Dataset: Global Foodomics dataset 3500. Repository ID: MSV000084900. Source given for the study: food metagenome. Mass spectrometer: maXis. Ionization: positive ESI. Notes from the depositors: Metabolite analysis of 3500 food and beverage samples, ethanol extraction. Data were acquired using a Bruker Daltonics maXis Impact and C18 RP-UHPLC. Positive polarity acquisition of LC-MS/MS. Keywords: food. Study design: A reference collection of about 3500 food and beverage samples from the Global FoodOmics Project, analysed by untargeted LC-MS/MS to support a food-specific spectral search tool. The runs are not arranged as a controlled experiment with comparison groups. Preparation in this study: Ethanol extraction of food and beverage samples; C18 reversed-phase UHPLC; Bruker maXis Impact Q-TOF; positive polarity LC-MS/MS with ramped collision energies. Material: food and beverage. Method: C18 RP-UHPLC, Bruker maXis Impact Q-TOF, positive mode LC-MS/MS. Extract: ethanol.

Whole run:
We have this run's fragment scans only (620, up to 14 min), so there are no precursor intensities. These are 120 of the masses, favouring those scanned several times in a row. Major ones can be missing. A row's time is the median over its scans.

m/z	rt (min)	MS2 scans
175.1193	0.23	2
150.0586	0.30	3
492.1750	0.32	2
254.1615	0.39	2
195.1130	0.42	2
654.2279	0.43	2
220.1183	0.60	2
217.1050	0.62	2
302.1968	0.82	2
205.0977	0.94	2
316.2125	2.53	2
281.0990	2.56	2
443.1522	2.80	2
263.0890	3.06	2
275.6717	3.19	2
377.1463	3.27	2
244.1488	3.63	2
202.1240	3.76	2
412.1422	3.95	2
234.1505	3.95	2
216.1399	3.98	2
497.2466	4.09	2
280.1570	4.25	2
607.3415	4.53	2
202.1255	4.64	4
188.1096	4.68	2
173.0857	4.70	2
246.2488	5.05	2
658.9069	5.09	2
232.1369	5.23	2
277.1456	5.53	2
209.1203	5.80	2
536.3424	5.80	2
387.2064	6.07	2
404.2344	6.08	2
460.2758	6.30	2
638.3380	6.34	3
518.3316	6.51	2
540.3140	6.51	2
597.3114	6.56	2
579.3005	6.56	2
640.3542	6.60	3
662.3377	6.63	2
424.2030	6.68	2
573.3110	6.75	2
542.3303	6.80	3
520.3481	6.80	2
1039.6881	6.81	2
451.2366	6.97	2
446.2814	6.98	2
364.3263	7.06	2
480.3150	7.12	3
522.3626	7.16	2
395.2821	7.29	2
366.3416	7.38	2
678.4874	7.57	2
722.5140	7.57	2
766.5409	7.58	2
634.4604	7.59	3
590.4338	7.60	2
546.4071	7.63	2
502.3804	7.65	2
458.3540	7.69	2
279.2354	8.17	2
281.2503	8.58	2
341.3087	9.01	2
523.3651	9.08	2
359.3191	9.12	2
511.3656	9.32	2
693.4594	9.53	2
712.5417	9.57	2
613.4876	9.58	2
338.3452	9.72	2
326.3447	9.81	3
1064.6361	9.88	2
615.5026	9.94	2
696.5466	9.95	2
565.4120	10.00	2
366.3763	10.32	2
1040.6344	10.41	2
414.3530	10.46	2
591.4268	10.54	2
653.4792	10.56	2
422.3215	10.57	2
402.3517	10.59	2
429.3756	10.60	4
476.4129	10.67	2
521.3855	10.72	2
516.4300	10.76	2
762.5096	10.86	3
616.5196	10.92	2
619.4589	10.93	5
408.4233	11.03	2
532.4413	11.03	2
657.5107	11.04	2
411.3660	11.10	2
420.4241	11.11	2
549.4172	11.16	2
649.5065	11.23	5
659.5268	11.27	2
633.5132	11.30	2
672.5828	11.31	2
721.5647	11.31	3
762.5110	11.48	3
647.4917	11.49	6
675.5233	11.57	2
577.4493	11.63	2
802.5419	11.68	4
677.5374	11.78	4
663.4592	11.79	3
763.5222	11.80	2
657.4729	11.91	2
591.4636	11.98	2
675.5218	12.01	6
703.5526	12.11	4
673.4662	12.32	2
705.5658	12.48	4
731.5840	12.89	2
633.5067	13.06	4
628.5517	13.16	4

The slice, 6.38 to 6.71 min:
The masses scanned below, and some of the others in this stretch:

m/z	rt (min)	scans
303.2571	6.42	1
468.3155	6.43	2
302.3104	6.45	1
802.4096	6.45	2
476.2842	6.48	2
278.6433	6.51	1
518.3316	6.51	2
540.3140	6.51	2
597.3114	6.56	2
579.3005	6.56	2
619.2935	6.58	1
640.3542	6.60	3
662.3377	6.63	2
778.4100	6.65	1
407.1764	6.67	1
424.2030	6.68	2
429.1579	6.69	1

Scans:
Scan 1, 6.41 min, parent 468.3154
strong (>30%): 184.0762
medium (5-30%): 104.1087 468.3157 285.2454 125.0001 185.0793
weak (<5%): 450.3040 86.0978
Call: Ion formula C22H47NO7P+; adduct and structure open. Estimated probability 1.00. Class: Glycerophospholipids.
Fragment ions: 104.1087: C5H14NO+; 125.0001: C2H6O4P+; 184.0762: C12H10NO+; 285.2454: C17H33O3+; 450.3040: C22H45NO6P+ (loss of H2O); 468.3157: C22H47NO7P+ (precursor)

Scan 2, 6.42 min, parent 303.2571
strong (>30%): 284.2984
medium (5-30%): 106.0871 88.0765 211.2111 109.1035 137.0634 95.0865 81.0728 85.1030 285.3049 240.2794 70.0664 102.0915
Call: Low-mass fragments fit 95.0865 C7H11+, 88.0765 C4H10NO+, 85.1030 C6H13+, 70.0664 C4H8N+.

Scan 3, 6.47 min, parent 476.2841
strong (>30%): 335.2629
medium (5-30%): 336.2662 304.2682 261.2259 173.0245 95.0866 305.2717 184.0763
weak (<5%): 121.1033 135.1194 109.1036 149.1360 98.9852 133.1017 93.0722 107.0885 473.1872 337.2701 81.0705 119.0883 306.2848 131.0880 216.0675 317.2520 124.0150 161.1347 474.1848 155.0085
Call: Ion formula C23H43NO7P+; adduct and structure open. Estimated probability 0.92. Class: Glycerophospholipids. This scan alone may not settle the call.
Fragment ions: 95.0866: C7H11+; 98.9852: H4O4P+; 121.1033: C9H13+; 133.1017: C10H13+; 184.0763: C12H10NO+; 304.2682: C20H34NO+; 335.2629: C21H35O3+

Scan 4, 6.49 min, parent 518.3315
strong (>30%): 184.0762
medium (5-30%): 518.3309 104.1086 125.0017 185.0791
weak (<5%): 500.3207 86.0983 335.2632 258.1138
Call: C26H49NO7P+; most likely C26H48NO7P as [M+H]+. No structure assigned. Estimated probability 0.89. Class: Glycerophospholipids.
Fragment ions: 104.1086: C5H14NO+; 125.0017: C2H6O4P+; 184.0762: C12H10NO+; 500.3207: C26H47NO6P+ (loss of H2O); 518.3309: C26H49NO7P+ (precursor)

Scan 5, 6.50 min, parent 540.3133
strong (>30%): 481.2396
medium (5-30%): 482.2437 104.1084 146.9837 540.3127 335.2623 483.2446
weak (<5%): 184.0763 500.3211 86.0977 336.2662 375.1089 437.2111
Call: Elutes with scan 4, and together they fit one molecule, C26H48NO7P, as [M+H]+ there and [M+Na]+ here. The ion is then C26H48NNaO7P+.
Fragment ions: 104.1084: C5H14NO+; 184.0763: C12H10NO+; 481.2396: C23H39NaO7P+ (loss of C3H9N); 540.3127: C26H48NNaO7P+ (precursor)

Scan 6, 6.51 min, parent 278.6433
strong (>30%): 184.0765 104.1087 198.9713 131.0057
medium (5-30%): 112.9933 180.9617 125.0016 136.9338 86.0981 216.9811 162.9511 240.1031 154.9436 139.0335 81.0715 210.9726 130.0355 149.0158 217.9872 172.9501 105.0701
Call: Not annotated.

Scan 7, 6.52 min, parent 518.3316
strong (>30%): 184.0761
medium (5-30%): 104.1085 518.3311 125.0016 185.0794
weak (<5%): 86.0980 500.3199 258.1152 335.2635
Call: C26H49NO7P+; most likely C26H48NO7P as [M+H]+. No structure assigned. Estimated probability 0.89. Class: Glycerophospholipids.
Fragment ions: 86.0980: C5H12N+; 104.1085: C5H14NO+; 125.0016: C2H6O4P+; 518.3311: C26H49NO7P+ (precursor)

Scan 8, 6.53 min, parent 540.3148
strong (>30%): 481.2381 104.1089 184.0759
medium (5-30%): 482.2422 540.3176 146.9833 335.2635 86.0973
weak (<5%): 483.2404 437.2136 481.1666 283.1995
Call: Comes out with scan 4, and the two masses fit one molecule, C26H48NO7P, as [M+H]+ there and [M+Na]+ here. That would make the ion C26H48NNaO7P+.
Fragment ions: 86.0973: C5H12N+; 104.1089: C5H14NO+; 481.2381: C23H39NaO7P+ (loss of C3H9N)

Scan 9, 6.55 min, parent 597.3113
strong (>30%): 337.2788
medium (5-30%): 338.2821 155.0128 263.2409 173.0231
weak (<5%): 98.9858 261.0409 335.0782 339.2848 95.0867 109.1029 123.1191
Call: A weak lead: LPI 18:2, C27H49O12P, [M+H]+. This scan alone may not settle the call. Estimated probability 0.51.
Fragment ions: 98.9858: H4O4P+; 263.2409: C18H31O+; 335.0782: C9H20O11P+; 337.2788: C21H37O3+

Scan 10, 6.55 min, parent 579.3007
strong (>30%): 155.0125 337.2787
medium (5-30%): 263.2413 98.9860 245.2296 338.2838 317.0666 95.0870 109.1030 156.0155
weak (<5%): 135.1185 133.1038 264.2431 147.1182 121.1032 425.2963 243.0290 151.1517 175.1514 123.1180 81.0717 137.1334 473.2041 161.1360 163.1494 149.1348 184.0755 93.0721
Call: Comes out with scan 9, and the two masses fit one molecule, C27H49O12P, as [M+H]+ there and [M+H-H2O]+ here. A weak lead: LPI 18:2, C27H49O12P, [M+H-H2O]+. Estimated probability 0.66.
Fragment ions: 95.0870: C7H11+; 98.9860: H4O4P+; 109.1030: C8H13+; 135.1185: C10H15+; 245.2296: C18H29+; 337.2787: C21H37O3+

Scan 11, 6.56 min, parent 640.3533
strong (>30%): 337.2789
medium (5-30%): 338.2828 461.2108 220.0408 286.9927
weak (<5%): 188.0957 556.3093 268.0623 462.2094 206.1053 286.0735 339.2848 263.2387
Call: Tentative composition C29H55NO12P+. This scan alone may not settle the call. Estimated probability 0.72.
Candidates for C29H54NO12P [M+H]+, with the chance of each: CCCCCC=CCC=CCCCCCCCC(=O)OC(CO)COP(=O)(O)OCCNCC1(O)OCC(O)C(O)C1O 0.12; CCCCCC=CCC=CCCCCCCCC(=O)OCC(O)COP(=O)(O)OCCNCC1(O)OCC(O)C(O)C1O 0.11; none of these 0.77

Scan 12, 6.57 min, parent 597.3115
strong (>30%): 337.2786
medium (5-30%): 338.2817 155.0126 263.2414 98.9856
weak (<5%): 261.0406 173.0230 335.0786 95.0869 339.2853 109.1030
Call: A weak lead: LPI 18:2, C27H49O12P, [M+H]+. This scan alone may not settle the call. Estimated probability 0.55.
Fragment ions: 98.9856: H4O4P+; 335.0786: C9H20O11P+; 337.2786: C21H37O3+

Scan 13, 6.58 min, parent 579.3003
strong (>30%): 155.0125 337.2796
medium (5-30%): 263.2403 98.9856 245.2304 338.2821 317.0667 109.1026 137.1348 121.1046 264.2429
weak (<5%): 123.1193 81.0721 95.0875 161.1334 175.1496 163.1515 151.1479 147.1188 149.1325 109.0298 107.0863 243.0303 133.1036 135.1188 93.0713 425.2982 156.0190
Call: Elutes with scan 9, and together they fit one molecule, C27H49O12P, as [M+H]+ there and [M+H-H2O]+ here. A weak lead: LPI 18:2, C27H49O12P, [M+H-H2O]+. Estimated probability 0.66.
Fragment ions: 95.0875: C7H11+; 98.9856: H4O4P+; 109.1026: C8H13+; 137.1348: C10H17+; 161.1334: C12H17+; 175.1496: C13H19+; 263.2403: C18H31O+

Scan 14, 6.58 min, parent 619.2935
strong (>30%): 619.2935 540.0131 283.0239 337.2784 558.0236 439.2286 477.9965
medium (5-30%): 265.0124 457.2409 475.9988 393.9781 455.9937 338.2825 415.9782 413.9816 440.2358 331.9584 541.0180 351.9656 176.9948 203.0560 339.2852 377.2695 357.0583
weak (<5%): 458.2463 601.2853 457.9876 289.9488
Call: Comes out with scan 9, and the two masses fit one molecule, C27H49O12P, as [M+H]+ there and [M+Na]+ here. The ion is then C27H49NaO12P+.

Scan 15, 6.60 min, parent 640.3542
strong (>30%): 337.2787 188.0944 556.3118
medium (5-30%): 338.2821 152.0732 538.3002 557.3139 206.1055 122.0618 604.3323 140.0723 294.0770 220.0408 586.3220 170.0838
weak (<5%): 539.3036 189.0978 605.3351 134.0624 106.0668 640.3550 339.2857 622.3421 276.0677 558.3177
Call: Tentative composition C29H55NO12P+. This scan alone may not settle the call. Estimated probability 0.58.
Fragment ions: 122.0618: C7H8NO+; 140.0723: C7H10NO2+; 170.0838: C8H12NO3+; 188.0944: C8H14NO4+; 640.3550: C29H55NO12P+ (precursor)
Candidates for C29H54NO12P [M+H]+, with the chance of each: CCCCCC=CCC=CCCCCCCCC(=O)OC(CO)COP(=O)(O)OCCNCC1(O)OCC(O)C(O)C1O 0.10; CCCCCC=CCC=CCCCCCCCC(=O)OCC(O)COP(=O)(O)OCCNCC1(O)OCC(O)C(O)C1O 0.10; none of these 0.80

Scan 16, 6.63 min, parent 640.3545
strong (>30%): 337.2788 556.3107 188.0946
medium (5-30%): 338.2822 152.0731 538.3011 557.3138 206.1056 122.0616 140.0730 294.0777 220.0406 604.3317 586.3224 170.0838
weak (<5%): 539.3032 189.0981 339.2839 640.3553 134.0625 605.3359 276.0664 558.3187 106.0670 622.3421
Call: C29H55NO12P+; most likely C29H54NO12P as [M+H]+. No structure assigned. Estimated probability 0.82. Class: Glycerophospholipids. This scan alone may not settle the call.
Fragment ions: 122.0616: C7H8NO+; 188.0946: C8H14NO4+; 640.3553: C29H55NO12P+ (precursor)
Candidates for C29H54NO12P [M+H]+, with the chance of each: CCCCCC=CCC=CCCCCCCCC(=O)OCC(O)COP(=O)(O)OCCNCC1(O)OCC(O)C(O)C1O 0.36; CCCCCC=CCC=CCCCCCCCC(=O)OC(CO)COP(=O)(O)OCCNCC1(O)OCC(O)C(O)C1O 0.22; Hexosyl LPE 18:2, CCCCCC=CCC=CCCCCCCCC(=O)OC(CO)COP(=O)(O)OCCNC1OC(CO)C(O)C(O)C1O 0.05; none of these 0.37

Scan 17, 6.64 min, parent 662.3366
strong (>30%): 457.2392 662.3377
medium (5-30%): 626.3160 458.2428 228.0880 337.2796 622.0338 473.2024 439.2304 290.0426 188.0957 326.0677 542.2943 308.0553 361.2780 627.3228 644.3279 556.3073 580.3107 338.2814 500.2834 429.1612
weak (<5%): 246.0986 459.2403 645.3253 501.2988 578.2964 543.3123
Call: Appears at about the same time as scan 16, and together they fit one molecule, C29H54NO12P, as [M+H]+ there and [M+Na]+ here. Going by this scan only: Precursor loses 2 H2O to 626.3160. Ranked ion formulas (unconfirmed): C38H48NO9+ 0.44.

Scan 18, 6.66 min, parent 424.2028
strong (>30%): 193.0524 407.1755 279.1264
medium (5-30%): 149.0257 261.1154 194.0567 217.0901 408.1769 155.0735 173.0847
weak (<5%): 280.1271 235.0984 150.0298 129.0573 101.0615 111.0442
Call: Ion formula C21H30NO8+; adduct and structure open. Estimated probability 0.98. Class: Carboxylic acids and derivatives.
Fragment ions: 149.0257: C8H5O3+; 407.1755: C21H27O8+ (loss of NH3)

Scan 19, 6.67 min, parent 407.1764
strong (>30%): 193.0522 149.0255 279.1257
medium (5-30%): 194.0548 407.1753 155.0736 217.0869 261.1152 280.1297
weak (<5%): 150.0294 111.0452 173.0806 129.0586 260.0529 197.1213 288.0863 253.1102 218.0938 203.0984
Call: C21H27O8+; most likely C21H26O8 as [M+H]+. No structure assigned. Estimated probability 0.70. Class: Carboxylic acids and derivatives.
Fragment ions: 111.0452: C6H7O2+; 149.0255: C8H5O3+; 193.0522: C10H9O4+; 217.0869: C13H13O3+; 261.1152: C15H17O4+; 279.1257: C15H19O5+; 407.1753: C21H27O8+ (precursor)
Candidates for C21H26O8 [M+H]+, with the chance of each: CC1(C)COC(=O)CCCCC(=O)OCCOC(=O)c2ccccc2C(=O)OC1 0.15; CC1(C)COC(=O)CCCCC(=O)OCCOC(=O)c2ccc(cc2)C(=O)OC1 (in silico) 0.05; none of these 0.80

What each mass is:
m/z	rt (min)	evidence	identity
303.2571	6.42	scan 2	unknown
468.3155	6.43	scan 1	C22H47NO7P+
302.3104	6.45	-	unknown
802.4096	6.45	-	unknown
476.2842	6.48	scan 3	probably C23H43NO7P+
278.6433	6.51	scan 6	unknown
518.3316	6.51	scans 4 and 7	probably C26H48NO7P [M+H]+
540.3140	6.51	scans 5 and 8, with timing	probably [M+Na]+ of the molecule that gives 518.3316 (C26H48NO7P)
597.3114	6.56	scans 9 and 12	tentatively LPI 18:2, C27H49O12P [M+H]+
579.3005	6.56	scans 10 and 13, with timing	probably [M+H-H2O]+ of the molecule that gives 597.3114 (tentatively LPI 18:2)
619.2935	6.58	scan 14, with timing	probably [M+Na]+ of the molecule that gives 597.3114 (tentatively LPI 18:2)
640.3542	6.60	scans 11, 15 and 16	probably C29H54NO12P [M+H]+
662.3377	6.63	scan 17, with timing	probably [M+Na]+ of the molecule that gives 640.3542 (C29H54NO12P)
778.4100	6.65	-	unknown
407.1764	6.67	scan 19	probably C21H26O8 [M+H]+
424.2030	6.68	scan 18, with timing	probably [M+NH4]+ of the molecule that gives 407.1764 (C21H26O8)
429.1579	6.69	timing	probably [M+Na]+ of the molecule that gives 407.1764 (C21H26O8)

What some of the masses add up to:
- At 6.51 min, 2 masses probably come from one molecule, C26H48NO7P: 518.3316 [M+H]+ and 540.3140 [M+Na]+.
- At 6.56 min, 3 masses probably come from one molecule, tentatively LPI 18:2 (C27H49O12P): 597.3114 [M+H]+, 619.2935 [M+Na]+ and 579.3005 [M+H-H2O]+.
- At 6.60 min, 2 masses probably come from one molecule, C29H54NO12P: 640.3542 [M+H]+ and 662.3377 [M+Na]+.
- At 6.67 min, 3 masses probably come from one molecule, C21H26O8: 407.1764 [M+H]+, 429.1579 [M+Na]+ and 424.2030 [M+NH4]+.